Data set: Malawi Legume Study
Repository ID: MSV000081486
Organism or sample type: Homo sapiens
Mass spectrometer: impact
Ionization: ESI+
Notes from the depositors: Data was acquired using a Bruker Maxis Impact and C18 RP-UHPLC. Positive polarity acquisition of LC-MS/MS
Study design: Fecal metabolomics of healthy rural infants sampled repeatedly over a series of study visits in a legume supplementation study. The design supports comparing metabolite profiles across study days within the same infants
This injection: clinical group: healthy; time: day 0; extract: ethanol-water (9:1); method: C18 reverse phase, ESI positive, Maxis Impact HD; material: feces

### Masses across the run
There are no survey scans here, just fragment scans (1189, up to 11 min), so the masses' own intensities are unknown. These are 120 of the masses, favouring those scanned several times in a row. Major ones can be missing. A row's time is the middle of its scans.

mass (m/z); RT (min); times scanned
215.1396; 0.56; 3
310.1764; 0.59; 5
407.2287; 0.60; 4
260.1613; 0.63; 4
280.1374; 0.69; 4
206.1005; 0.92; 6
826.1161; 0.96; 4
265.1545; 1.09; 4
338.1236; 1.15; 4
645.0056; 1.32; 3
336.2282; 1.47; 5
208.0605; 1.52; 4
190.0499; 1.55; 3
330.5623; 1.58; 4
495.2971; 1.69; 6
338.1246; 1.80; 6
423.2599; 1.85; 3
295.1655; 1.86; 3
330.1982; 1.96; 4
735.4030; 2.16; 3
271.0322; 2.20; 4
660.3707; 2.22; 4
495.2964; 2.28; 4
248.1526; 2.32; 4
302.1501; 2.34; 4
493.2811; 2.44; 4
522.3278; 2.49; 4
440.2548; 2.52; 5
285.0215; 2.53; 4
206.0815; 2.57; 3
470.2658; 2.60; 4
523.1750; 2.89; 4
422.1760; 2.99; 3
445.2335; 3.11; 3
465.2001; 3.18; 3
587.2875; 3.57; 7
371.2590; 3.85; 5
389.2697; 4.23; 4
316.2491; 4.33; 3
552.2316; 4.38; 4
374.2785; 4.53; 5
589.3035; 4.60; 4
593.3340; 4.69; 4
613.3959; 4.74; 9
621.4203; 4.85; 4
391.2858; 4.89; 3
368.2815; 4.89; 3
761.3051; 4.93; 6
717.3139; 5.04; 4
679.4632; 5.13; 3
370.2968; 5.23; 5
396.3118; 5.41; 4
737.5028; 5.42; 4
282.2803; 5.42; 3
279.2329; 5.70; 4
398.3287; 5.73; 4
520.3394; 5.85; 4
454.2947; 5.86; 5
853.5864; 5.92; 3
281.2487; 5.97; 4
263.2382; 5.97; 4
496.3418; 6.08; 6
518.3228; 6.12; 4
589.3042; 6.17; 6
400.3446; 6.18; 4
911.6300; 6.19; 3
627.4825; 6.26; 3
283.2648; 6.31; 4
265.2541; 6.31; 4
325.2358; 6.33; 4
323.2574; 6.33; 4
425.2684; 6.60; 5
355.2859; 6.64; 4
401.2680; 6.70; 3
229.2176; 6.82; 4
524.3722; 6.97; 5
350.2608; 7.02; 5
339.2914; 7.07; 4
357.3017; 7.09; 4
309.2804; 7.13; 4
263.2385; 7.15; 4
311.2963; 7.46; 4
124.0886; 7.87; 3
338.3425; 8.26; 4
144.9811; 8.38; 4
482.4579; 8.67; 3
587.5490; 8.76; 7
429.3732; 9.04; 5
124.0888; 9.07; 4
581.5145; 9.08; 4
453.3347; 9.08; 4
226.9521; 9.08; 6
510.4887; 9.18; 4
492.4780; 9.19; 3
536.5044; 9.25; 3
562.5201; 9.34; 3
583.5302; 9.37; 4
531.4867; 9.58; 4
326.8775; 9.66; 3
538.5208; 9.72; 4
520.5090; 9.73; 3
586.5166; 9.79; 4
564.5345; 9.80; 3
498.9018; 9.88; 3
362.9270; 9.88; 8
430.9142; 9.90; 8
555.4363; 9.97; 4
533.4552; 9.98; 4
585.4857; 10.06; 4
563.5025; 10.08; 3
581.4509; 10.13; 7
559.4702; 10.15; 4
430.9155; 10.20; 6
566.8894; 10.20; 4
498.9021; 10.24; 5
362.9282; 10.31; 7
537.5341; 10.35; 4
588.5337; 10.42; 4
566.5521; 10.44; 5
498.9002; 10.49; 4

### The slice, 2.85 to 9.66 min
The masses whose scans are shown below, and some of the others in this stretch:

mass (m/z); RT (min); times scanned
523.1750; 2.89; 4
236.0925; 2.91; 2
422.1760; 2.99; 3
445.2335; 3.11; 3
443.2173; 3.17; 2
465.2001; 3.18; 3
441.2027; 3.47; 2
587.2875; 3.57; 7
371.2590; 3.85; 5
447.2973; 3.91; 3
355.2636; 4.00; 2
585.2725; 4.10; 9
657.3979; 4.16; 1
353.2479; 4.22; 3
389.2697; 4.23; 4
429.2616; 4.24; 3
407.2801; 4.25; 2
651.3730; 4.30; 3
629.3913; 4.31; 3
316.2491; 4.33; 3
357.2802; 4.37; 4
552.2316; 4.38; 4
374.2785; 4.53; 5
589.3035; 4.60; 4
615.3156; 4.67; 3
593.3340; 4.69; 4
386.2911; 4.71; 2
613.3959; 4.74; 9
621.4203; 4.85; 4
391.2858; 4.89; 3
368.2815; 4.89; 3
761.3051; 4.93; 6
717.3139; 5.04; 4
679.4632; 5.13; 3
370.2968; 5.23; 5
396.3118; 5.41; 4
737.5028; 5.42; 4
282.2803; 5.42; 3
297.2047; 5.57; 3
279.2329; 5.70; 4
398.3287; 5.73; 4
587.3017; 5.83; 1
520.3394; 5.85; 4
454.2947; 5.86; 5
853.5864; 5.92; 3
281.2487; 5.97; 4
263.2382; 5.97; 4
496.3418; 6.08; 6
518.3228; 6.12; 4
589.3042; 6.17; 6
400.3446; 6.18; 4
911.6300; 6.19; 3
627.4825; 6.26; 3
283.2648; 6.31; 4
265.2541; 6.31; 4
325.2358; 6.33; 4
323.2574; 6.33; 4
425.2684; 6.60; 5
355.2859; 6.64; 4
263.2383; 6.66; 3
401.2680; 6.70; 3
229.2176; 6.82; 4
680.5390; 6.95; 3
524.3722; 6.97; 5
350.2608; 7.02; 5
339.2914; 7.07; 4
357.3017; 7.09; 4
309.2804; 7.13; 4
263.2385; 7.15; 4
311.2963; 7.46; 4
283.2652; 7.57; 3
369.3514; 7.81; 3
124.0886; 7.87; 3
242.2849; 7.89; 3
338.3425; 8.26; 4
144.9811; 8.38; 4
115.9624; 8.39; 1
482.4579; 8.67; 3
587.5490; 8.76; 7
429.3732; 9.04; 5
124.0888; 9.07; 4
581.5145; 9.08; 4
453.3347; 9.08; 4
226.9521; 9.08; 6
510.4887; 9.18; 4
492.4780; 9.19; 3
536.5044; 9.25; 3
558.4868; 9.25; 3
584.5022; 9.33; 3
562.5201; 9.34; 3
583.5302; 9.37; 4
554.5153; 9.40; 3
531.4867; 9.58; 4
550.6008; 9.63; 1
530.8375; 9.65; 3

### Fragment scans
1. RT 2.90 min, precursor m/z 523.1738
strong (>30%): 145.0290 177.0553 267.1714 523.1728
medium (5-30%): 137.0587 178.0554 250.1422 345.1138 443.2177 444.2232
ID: Ion C24H31N2O9S+, likely [M+H]+ of C24H30N2O9S; structure open. This scan alone may not settle the call. Estimated probability 0.89.
Annotated peaks: 523.1728 = C24H31N2O9S+ (precursor) | 443.2177 = C24H31N2O6+ (SO3 lost) | 267.1714 = C14H23N2O3+ | 177.0553 = C10H9O3+ | 145.0290 = C9H5O2+ | 137.0587 = C8H9O2+
Ranked candidates for C24H30N2O9S [M+H]+: 0.15 COc1cc(CCC(=O)NCCCCNC(=O)C=Cc2ccc(OS(=O)(=O)O)c(OC)c2)ccc1O (in silico) | 0.85 none of these

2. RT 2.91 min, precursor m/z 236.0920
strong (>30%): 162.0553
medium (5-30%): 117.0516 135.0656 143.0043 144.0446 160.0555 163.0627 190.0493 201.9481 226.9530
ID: Ion C12H14NO4+, likely [M+H]+ of C12H13NO4; structure open. This scan alone may not settle the call. Estimated probability 0.90.
Annotated peaks: 190.0493 = C10H8NO3+ (C2H6O lost) | 162.0553 = C9H8NO2+ (C3H6O2 lost) | 144.0446 = C9H6NO+ (C3H8O3 lost)

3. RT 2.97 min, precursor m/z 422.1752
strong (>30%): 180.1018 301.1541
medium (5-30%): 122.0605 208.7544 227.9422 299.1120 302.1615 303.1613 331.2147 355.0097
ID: Not annotated.

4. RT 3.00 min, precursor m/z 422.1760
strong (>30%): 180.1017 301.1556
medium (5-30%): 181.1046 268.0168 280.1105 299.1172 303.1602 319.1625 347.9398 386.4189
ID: Tentative formulas, best first: C20H28N3O5S+, score 0.13.

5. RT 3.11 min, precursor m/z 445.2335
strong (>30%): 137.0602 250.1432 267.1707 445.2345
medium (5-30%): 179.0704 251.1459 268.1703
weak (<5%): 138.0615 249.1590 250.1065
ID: [M+H]+ of C24H32N2O6; best candidate, uncertain: JBIR-94, COc1cc(CCC(=O)NCCCCNC(=O)CCc2ccc(O)c(OC)c2)ccc1O. Estimated probability 0.66. Class: Phenols.
Annotated peaks: 445.2345 = C24H33N2O6+ (precursor) | 268.1703 = C18H22NO+ | 267.1707 = C14H23N2O3+ | 250.1432 = C14H20NO3+ | 250.1065 = C13H16NO4+ | 249.1590 = C14H21N2O2+ | 179.0704 = C10H11O3+ | 137.0602 = C8H9O2+
Ranked candidates for C24H32N2O6 [M+H]+: 0.66 JBIR-94, COc1cc(CCC(=O)NCCCCNC(=O)CCc2ccc(O)c(OC)c2)ccc1O | 0.34 none of these

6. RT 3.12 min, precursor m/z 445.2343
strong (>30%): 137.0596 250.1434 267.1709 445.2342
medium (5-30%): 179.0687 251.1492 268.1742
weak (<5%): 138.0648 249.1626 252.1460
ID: [M+H]+ of C24H32N2O6; best candidate, uncertain: JBIR-94, COc1cc(CCC(=O)NCCCCNC(=O)CCc2ccc(O)c(OC)c2)ccc1O. Estimated probability 0.65.
Annotated peaks: 445.2342 = C24H33N2O6+ (precursor) | 267.1709 = C14H23N2O3+ | 250.1434 = C14H20NO3+ | 249.1626 = C19H21+ | 137.0596 = C8H9O2+
Ranked candidates for C24H32N2O6 [M+H]+: 0.65 JBIR-94, COc1cc(CCC(=O)NCCCCNC(=O)CCc2ccc(O)c(OC)c2)ccc1O | 0.35 none of these

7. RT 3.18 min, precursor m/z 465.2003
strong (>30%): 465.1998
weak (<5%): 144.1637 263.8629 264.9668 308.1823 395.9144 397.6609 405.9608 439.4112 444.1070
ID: Tentative composition C24H30N2NaO6+. This ion alone may not settle the call.

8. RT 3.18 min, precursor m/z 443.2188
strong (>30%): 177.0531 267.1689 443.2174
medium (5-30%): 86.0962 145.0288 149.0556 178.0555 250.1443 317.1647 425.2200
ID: Tentative composition C24H31N2O6+.

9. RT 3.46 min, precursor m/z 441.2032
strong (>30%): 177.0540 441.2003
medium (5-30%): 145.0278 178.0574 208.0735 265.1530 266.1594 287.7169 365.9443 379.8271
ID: [M+H]+ of C24H28N2O6; probably Diferuloyl putrescine, COc1cc(C=CC(=O)NCCCCNC(=O)C=Cc2ccc(O)c(OC)c2)ccc1O or a near isomer. Estimated probability 0.74. Class: Cinnamic acids and derivatives.
Annotated peaks: 441.2003 = C24H29N2O6+ (precursor) | 177.0540 = C10H9O3+ | 145.0278 = C9H5O2+
Ranked candidates for C24H28N2O6 [M+H]+: 0.45 Diferuloyl putrescine, COc1cc(C=CC(=O)NCCCCNC(=O)C=Cc2ccc(O)c(OC)c2)ccc1O | 0.13 COc1ccc(C=CC(=O)NCCCCNC(=O)C=Cc2ccc(OC)c(O)c2)cc1O | 0.03 COc1cc(C=CC(=O)NCCCCNC(=O)C=Cc2cccc(O)c2OC)ccc1O | 0.39 none of these

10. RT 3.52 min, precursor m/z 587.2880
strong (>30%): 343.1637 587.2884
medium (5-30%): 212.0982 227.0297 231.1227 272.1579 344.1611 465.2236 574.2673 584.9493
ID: Tentative composition C33H39N4O6+. Estimated probability 0.79.
Annotated peaks: 587.2884 = C33H39N4O6+ (precursor) | 344.1611 = C18H22N3O4+ | 227.0297 = C8H7N2O6+
Ranked candidates for C33H38N4O6 [M+H]+: 0.07 C=CC1=C(C)C(Cc2[nH]c(C=c3[nH]c(=CC4=NC(=O)C(C)C4=CC)c(C)c3CCC(=O)O)c(CCC(=O)O)c2C)NC1=O | 0.05 COc1cc(C(C(=O)NC(C)(C)C)N(CC(=O)NCc2ccccc2)C(=O)c2cc3ccccc3[nH]2)cc(OC)c1OC | 0.88 none of these

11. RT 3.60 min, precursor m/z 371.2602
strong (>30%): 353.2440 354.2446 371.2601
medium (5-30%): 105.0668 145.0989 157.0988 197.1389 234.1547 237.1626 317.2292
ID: Composition C24H35O3+; not identified further.

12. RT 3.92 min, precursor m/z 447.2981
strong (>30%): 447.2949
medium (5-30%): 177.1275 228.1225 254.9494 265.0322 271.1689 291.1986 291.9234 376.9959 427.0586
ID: Tentative composition C21H44NaO8+. This ion alone may not settle the call.

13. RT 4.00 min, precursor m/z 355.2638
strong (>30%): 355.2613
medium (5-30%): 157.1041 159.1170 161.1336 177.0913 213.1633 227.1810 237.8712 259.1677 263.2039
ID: Tentative composition C24H35O2+.

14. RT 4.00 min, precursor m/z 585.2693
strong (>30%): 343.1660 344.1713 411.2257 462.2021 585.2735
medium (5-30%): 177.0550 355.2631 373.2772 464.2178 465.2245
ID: Tentative composition C30H42NaO10+. Estimated probability 0.55.
Annotated peaks: 585.2735 = C30H42NaO10+ (precursor) | 411.2257 = C18H35O10+ | 373.2772 = C24H37O3+ | 343.1660 = C22H24NaO2+ | 177.0550 = C10H9O3+

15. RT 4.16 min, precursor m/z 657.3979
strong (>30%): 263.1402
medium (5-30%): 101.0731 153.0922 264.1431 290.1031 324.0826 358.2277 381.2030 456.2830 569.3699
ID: Tentative formulas, best first: C33H57N2O11+, score 0.11.

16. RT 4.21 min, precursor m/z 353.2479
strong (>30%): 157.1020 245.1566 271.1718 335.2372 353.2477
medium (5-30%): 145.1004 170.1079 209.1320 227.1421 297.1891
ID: Tentative composition C24H33O2+.

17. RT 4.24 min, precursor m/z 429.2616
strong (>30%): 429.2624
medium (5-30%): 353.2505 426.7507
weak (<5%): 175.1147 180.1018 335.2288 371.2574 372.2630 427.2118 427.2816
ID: Tentative composition C24H38NaO5+.

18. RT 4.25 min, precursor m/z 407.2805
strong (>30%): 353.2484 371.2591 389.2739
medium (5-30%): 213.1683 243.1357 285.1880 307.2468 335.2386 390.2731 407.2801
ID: Composition C24H39O5+; not identified further. This scan alone may not settle the call. Estimated probability 0.98.
Annotated peaks: 407.2801 = C24H39O5+ (precursor) | 371.2591 = C24H35O3+ (2 H2O lost) | 353.2484 = C24H33O2+ (3 H2O lost) | 335.2386 = C24H31O+ | 307.2468 = C16H35O5+

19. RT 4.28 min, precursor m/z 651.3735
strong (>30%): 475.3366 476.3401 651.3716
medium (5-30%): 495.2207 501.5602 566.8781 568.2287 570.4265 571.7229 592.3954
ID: Tentative composition C33H56NaO11+.

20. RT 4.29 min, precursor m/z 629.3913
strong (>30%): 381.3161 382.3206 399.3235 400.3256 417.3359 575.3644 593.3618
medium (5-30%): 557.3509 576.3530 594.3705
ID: Tentative composition C33H57O11+. This scan alone may not settle the call.

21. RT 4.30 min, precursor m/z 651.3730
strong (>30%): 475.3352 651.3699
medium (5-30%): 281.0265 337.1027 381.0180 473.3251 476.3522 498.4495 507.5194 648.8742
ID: Tentative composition C33H56NaO11+. This scan alone may not settle the call.

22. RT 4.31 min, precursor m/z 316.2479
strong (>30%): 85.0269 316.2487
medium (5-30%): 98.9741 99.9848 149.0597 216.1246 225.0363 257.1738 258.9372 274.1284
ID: Tentative composition C17H34NO4+.

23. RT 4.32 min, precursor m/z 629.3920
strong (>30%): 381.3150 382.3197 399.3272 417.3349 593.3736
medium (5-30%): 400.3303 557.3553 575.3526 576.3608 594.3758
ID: Ion C33H57O11+, likely [M+H]+ of C33H56O11; structure open.

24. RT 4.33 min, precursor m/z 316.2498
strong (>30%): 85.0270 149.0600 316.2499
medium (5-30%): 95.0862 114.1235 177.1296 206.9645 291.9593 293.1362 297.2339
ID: Tentative composition C17H34NO4+.

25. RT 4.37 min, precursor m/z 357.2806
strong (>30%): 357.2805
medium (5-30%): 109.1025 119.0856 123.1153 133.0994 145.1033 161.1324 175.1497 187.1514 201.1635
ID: Composition C24H37O2+; not identified further.

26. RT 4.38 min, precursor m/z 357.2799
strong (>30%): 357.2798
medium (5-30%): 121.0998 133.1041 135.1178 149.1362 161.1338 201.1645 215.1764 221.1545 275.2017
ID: Composition C24H37O2+; not identified further.

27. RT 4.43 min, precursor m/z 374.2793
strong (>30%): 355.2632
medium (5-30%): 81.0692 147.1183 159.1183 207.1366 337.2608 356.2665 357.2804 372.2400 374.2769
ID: Tentative formulas, best first: C22H36N3O2+, score 0.61. The first would be C22H35N3O2 as [M+H]+. Assuming C22H36N3O2+: peaks explained: 159.1183 C12H15+, 147.1183 C11H15+, 81.0692 C6H9+.

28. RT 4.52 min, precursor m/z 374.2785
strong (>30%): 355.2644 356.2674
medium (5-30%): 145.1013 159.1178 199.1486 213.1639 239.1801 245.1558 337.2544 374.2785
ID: Low-mass fragments fit 159.1178 C12H15+, 145.1013 C11H13+.

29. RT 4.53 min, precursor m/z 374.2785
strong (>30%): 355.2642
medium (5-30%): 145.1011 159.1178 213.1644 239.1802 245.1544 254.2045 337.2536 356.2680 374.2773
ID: Tentative formulas, best first: C22H36N3O2+, score 0.66. The first would be C22H35N3O2 as [M+H]+. Assuming C22H36N3O2+: fragments: 245.1544 C16H21O2+, 239.1802 C18H23+, 213.1644 C16H21+, 159.1178 C12H15+, 145.1011 C11H13+.

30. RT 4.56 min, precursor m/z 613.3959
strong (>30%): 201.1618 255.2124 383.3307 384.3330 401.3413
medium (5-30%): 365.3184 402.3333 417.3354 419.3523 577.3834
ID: Ion C33H57O10+, likely [M+H]+ of C33H56O10; structure open. Estimated probability 0.74. Class: Steroids and steroid derivatives.
Annotated peaks: 419.3523 = C27H47O3+ | 417.3354 = C27H45O3+ | 401.3413 = C27H45O2+ | 383.3307 = C27H43O+ | 255.2124 = C19H27+
Ranked candidates for C33H56O10 [M+H]+: 0.39 cholestane-3,7,12,25-tetrol-3-glucuronide, CC(CCCC(C)(C)O)C1CCC2C3C(O)CC4CC(OC5OC(C(=O)O)C(O)C(O)C5O)CCC4(C)C3CC(O)C12C | 0.04 CC(C)CC(CC(C)C1CCC2C3C(O)CC4CC(O)CCC4(C)C3CC(O)C12C)OC1OC(C(=O)O)C(O)C(O)C1O | 0.57 none of these

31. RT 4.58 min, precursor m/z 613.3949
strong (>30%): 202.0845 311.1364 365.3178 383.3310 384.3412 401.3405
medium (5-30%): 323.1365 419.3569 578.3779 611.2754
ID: Tentative composition C33H57O10+. Estimated probability 0.80.
Annotated peaks: 401.3405 = C27H45O2+ | 383.3310 = C27H43O+ | 323.1365 = C13H23O9+ | 311.1364 = C12H23O9+
Ranked candidates for C33H56O10 [M+H]+: 0.15 cholestane-3,7,12,25-tetrol-3-glucuronide, CC(CCCC(C)(C)O)C1CCC2C3C(O)CC4CC(OC5OC(C(=O)O)C(O)C(O)C5O)CCC4(C)C3CC(O)C12C | 0.04 CC(C)CC(CC(C)C1CCC2C3C(O)CC4CC(O)CCC4(C)C3CC(O)C12C)OC1OC(C(=O)O)C(O)C(O)C1O | 0.81 none of these

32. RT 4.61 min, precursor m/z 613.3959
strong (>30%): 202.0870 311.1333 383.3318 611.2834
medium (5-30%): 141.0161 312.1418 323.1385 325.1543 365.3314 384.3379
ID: Tentative composition C33H57O10+. Estimated probability 0.85. Class: Steroids and steroid derivatives.
Annotated peaks: 383.3318 = C27H43O+ | 311.1333 = C12H23O9+
Ranked candidates for C33H56O10 [M+H]+: 0.32 cholestane-3,7,12,25-tetrol-3-glucuronide, CC(CCCC(C)(C)O)C1CCC2C3C(O)CC4CC(OC5OC(C(=O)O)C(O)C(O)C5O)CCC4(C)C3CC(O)C12C | 0.68 none of these

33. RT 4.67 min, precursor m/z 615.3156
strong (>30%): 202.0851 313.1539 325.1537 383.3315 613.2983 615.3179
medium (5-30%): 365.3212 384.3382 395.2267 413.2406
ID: Ion C33H44N4NaO6+, likely [M+Na]+ of C33H44N4O6; structure open. Estimated probability 0.95. Class: Tetrapyrroles and derivatives.
Ranked candidates for C33H44N4O6 [M+Na]+: 0.52 Urobilinogen, CCC1=C(C)C(Cc2[nH]c(Cc3[nH]c(CC4NC(=O)C(C)=C4CC)c(C)c3CCC(=O)O)c(CCC(=O)O)c2C)NC1=O | 0.11 CCC1=C(C)C(Cc2[nH]c(Cc3[nH]c(CC4NC(=O)C(CC)=C4C)c(C)c3CCC(=O)O)c(CCC(=O)O)c2C)NC1=O | 0.37 none of these

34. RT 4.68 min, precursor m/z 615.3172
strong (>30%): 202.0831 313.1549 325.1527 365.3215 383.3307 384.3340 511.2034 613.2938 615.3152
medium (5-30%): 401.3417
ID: Ion C33H44N4NaO6+, likely [M+Na]+ of C33H44N4O6; structure open. This scan alone may not settle the call. Estimated probability 0.71.
Ranked candidates for C33H44N4O6 [M+Na]+: 0.29 Urobilinogen, CCC1=C(C)C(Cc2[nH]c(Cc3[nH]c(CC4NC(=O)C(C)=C4CC)c(C)c3CCC(=O)O)c(CCC(=O)O)c2C)NC1=O | 0.71 none of these

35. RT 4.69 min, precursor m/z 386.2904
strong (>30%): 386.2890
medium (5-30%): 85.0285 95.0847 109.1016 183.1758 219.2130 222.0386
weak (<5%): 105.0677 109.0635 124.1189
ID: Tentative composition C21H40NO5+.

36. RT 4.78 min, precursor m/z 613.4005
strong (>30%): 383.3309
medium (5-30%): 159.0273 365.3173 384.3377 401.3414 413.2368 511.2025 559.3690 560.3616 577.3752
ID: Composition C33H57O10+; not identified further. This scan alone may not settle the call. Estimated probability 0.91.
Annotated peaks: 577.3752 = C33H53O8+ (2 H2O lost) | 413.2368 = C18H37O10+ | 401.3414 = C27H45O2+ | 383.3309 = C27H43O+
Ranked candidates for C33H56O10 [M+H]+: 0.16 cholestane-3,7,12,25-tetrol-3-glucuronide, CC(CCCC(C)(C)O)C1CCC2C3C(O)CC4CC(OC5OC(C(=O)O)C(O)C(O)C5O)CCC4(C)C3CC(O)C12C | 0.84 none of these

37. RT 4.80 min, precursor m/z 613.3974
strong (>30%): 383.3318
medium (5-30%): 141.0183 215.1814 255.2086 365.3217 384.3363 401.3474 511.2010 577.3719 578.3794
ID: [M+H]+ of C33H56O10; a weak lead is cholestane-3,7,12,25-tetrol-3-glucuronide, CC(CCCC(C)(C)O)C1CCC2C3C(O)CC4CC(OC5OC(C(=O)O)C(O)C(O)C5O)CCC4(C)C3CC(O)C12C or something close to it. Estimated probability 0.51. Class: Steroids and steroid derivatives.
Annotated peaks: 577.3719 = C33H53O8+ (2 H2O lost) | 383.3318 = C27H43O+ | 215.1814 = C16H23+ | 141.0183 = C6H5O4+
Ranked candidates for C33H56O10 [M+H]+: 0.20 cholestane-3,7,12,25-tetrol-3-glucuronide, CC(CCCC(C)(C)O)C1CCC2C3C(O)CC4CC(OC5OC(C(=O)O)C(O)C(O)C5O)CCC4(C)C3CC(O)C12C | 0.80 none of these

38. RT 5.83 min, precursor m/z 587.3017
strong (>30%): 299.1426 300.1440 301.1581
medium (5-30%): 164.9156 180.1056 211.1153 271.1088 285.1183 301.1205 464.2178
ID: Tentative formulas, best first: C29H48O10P+, score 0.17.

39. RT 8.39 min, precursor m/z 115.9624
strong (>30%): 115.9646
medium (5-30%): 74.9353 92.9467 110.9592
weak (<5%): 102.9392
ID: Likely inorganic or metal-containing ion. Estimated probability 0.80.

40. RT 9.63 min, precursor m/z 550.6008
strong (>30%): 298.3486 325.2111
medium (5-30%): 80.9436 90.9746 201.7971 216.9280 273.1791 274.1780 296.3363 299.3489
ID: Unassigned.

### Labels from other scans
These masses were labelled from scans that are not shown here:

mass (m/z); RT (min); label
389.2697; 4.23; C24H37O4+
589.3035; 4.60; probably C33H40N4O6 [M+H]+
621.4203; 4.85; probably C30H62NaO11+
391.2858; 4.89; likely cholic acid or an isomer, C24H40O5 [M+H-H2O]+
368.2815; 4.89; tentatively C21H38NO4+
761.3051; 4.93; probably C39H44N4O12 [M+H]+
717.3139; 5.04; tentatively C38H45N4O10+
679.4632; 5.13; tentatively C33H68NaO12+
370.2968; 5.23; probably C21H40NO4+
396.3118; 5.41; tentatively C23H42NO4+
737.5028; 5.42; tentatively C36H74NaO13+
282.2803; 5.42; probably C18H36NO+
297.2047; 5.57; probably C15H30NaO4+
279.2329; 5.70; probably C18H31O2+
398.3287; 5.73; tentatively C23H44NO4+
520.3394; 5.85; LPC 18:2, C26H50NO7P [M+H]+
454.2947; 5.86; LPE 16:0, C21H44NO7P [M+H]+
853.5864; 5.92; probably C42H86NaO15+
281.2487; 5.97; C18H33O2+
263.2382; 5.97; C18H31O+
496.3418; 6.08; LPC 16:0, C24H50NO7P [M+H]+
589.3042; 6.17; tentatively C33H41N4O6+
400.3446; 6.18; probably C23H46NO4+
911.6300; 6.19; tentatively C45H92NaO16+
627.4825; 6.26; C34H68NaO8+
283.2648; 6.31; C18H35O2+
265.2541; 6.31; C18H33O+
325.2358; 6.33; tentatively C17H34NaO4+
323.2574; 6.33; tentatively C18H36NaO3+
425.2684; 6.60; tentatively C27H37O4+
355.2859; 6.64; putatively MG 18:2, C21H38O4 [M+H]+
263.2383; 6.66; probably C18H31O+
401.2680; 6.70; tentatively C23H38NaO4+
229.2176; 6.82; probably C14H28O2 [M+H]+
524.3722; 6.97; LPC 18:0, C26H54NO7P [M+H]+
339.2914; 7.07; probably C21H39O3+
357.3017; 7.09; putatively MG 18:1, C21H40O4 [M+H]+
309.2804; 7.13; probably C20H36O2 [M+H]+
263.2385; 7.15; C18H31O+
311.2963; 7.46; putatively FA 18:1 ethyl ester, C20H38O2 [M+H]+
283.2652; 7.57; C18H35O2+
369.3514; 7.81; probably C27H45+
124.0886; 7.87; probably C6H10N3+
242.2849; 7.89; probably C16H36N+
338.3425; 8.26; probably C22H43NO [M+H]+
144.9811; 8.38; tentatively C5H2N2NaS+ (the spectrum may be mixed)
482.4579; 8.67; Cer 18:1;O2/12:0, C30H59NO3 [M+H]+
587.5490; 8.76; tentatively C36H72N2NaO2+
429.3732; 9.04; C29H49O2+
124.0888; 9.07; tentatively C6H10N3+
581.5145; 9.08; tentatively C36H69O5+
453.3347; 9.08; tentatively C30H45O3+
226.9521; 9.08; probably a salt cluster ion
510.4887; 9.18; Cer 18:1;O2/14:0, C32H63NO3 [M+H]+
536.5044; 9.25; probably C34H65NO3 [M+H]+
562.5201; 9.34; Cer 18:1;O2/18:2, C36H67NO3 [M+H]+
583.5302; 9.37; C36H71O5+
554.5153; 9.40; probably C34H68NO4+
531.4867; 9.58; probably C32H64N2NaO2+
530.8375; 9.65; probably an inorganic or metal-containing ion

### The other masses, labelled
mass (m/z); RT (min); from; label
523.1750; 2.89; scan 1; probably C24H30N2O9S [M+H]+
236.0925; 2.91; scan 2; probably C12H13NO4 [M+H]+
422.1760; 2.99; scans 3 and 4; not assigned
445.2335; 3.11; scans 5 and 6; tentatively JBIR-94, C24H32N2O6 [M+H]+
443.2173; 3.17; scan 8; tentatively C24H31N2O6+
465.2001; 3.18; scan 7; tentatively C24H30N2NaO6+
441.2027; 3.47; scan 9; likely Diferuloyl putrescine or an isomer, C24H28N2O6 [M+H]+
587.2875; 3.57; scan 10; tentatively C33H39N4O6+
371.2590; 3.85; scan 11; probably C24H35O3+
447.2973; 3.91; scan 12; tentatively C21H44NaO8+
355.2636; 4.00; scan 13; tentatively C24H35O2+
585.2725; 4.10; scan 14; tentatively C30H42NaO10+
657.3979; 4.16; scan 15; not assigned
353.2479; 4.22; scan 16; tentatively C24H33O2+
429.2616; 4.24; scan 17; tentatively C24H38NaO5+
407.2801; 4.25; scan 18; probably C24H39O5+
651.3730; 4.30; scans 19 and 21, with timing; probably [M+Na]+ of the molecule that gives 629.3913 (C33H56O11)
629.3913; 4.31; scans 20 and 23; probably C33H56O11 [M+H]+
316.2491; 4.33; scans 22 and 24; tentatively C17H34NO4+
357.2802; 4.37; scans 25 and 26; probably C24H37O2+
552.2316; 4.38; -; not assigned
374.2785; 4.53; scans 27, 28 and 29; not assigned
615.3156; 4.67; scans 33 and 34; probably C33H44N4O6 [M+Na]+
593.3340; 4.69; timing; probably [M+H]+ of the molecule that gives 615.3156 (C33H44N4O6)
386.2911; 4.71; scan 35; tentatively C21H40NO5+
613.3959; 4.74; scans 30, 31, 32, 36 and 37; tentatively cholestane-3,7,12,25-tetrol-3-glucuronide or an isomer, C33H56O10 [M+H]+
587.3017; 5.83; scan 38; not assigned
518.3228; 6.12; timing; probably [M+Na]+ of the molecule that gives 496.3418 (LPC 16:0)
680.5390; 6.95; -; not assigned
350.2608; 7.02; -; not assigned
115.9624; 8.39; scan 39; probably an inorganic or metal-containing ion
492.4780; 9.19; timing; probably [M+H-H2O]+ of the molecule that gives 510.4887 (Cer 18:1;O2/14:0)
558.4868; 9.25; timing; probably [M+Na]+ of the molecule that gives 536.5044 (C34H65NO3)
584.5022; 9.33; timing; probably [M+Na]+ of the molecule that gives 562.5201 (Cer 18:1;O2/18:2)
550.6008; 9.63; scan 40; not assigned

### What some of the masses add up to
- At 4.31 min, 2 masses probably come from one molecule, C33H56O11: 629.3913 [M+H]+ and 651.3730 [M+Na]+.
- At 4.67 min, 2 masses probably come from one molecule, C33H44N4O6: 615.3156 [M+Na]+ and 593.3340 [M+H]+.
- At 6.08 min, 2 masses probably come from one molecule, LPC 16:0 (C24H50NO7P): 496.3418 [M+H]+ and 518.3228 [M+Na]+.
- At 9.18 min, 2 masses probably come from one molecule, Cer 18:1;O2/14:0 (C32H63NO3): 510.4887 [M+H]+ and 492.4780 [M+H-H2O]+.
- At 9.25 min, 2 masses probably come from one molecule, C34H65NO3: 536.5044 [M+H]+ and 558.4868 [M+Na]+.
- At 9.34 min, 2 masses probably come from one molecule, Cer 18:1;O2/18:2 (C36H67NO3): 562.5201 [M+H]+ and 584.5022 [M+Na]+.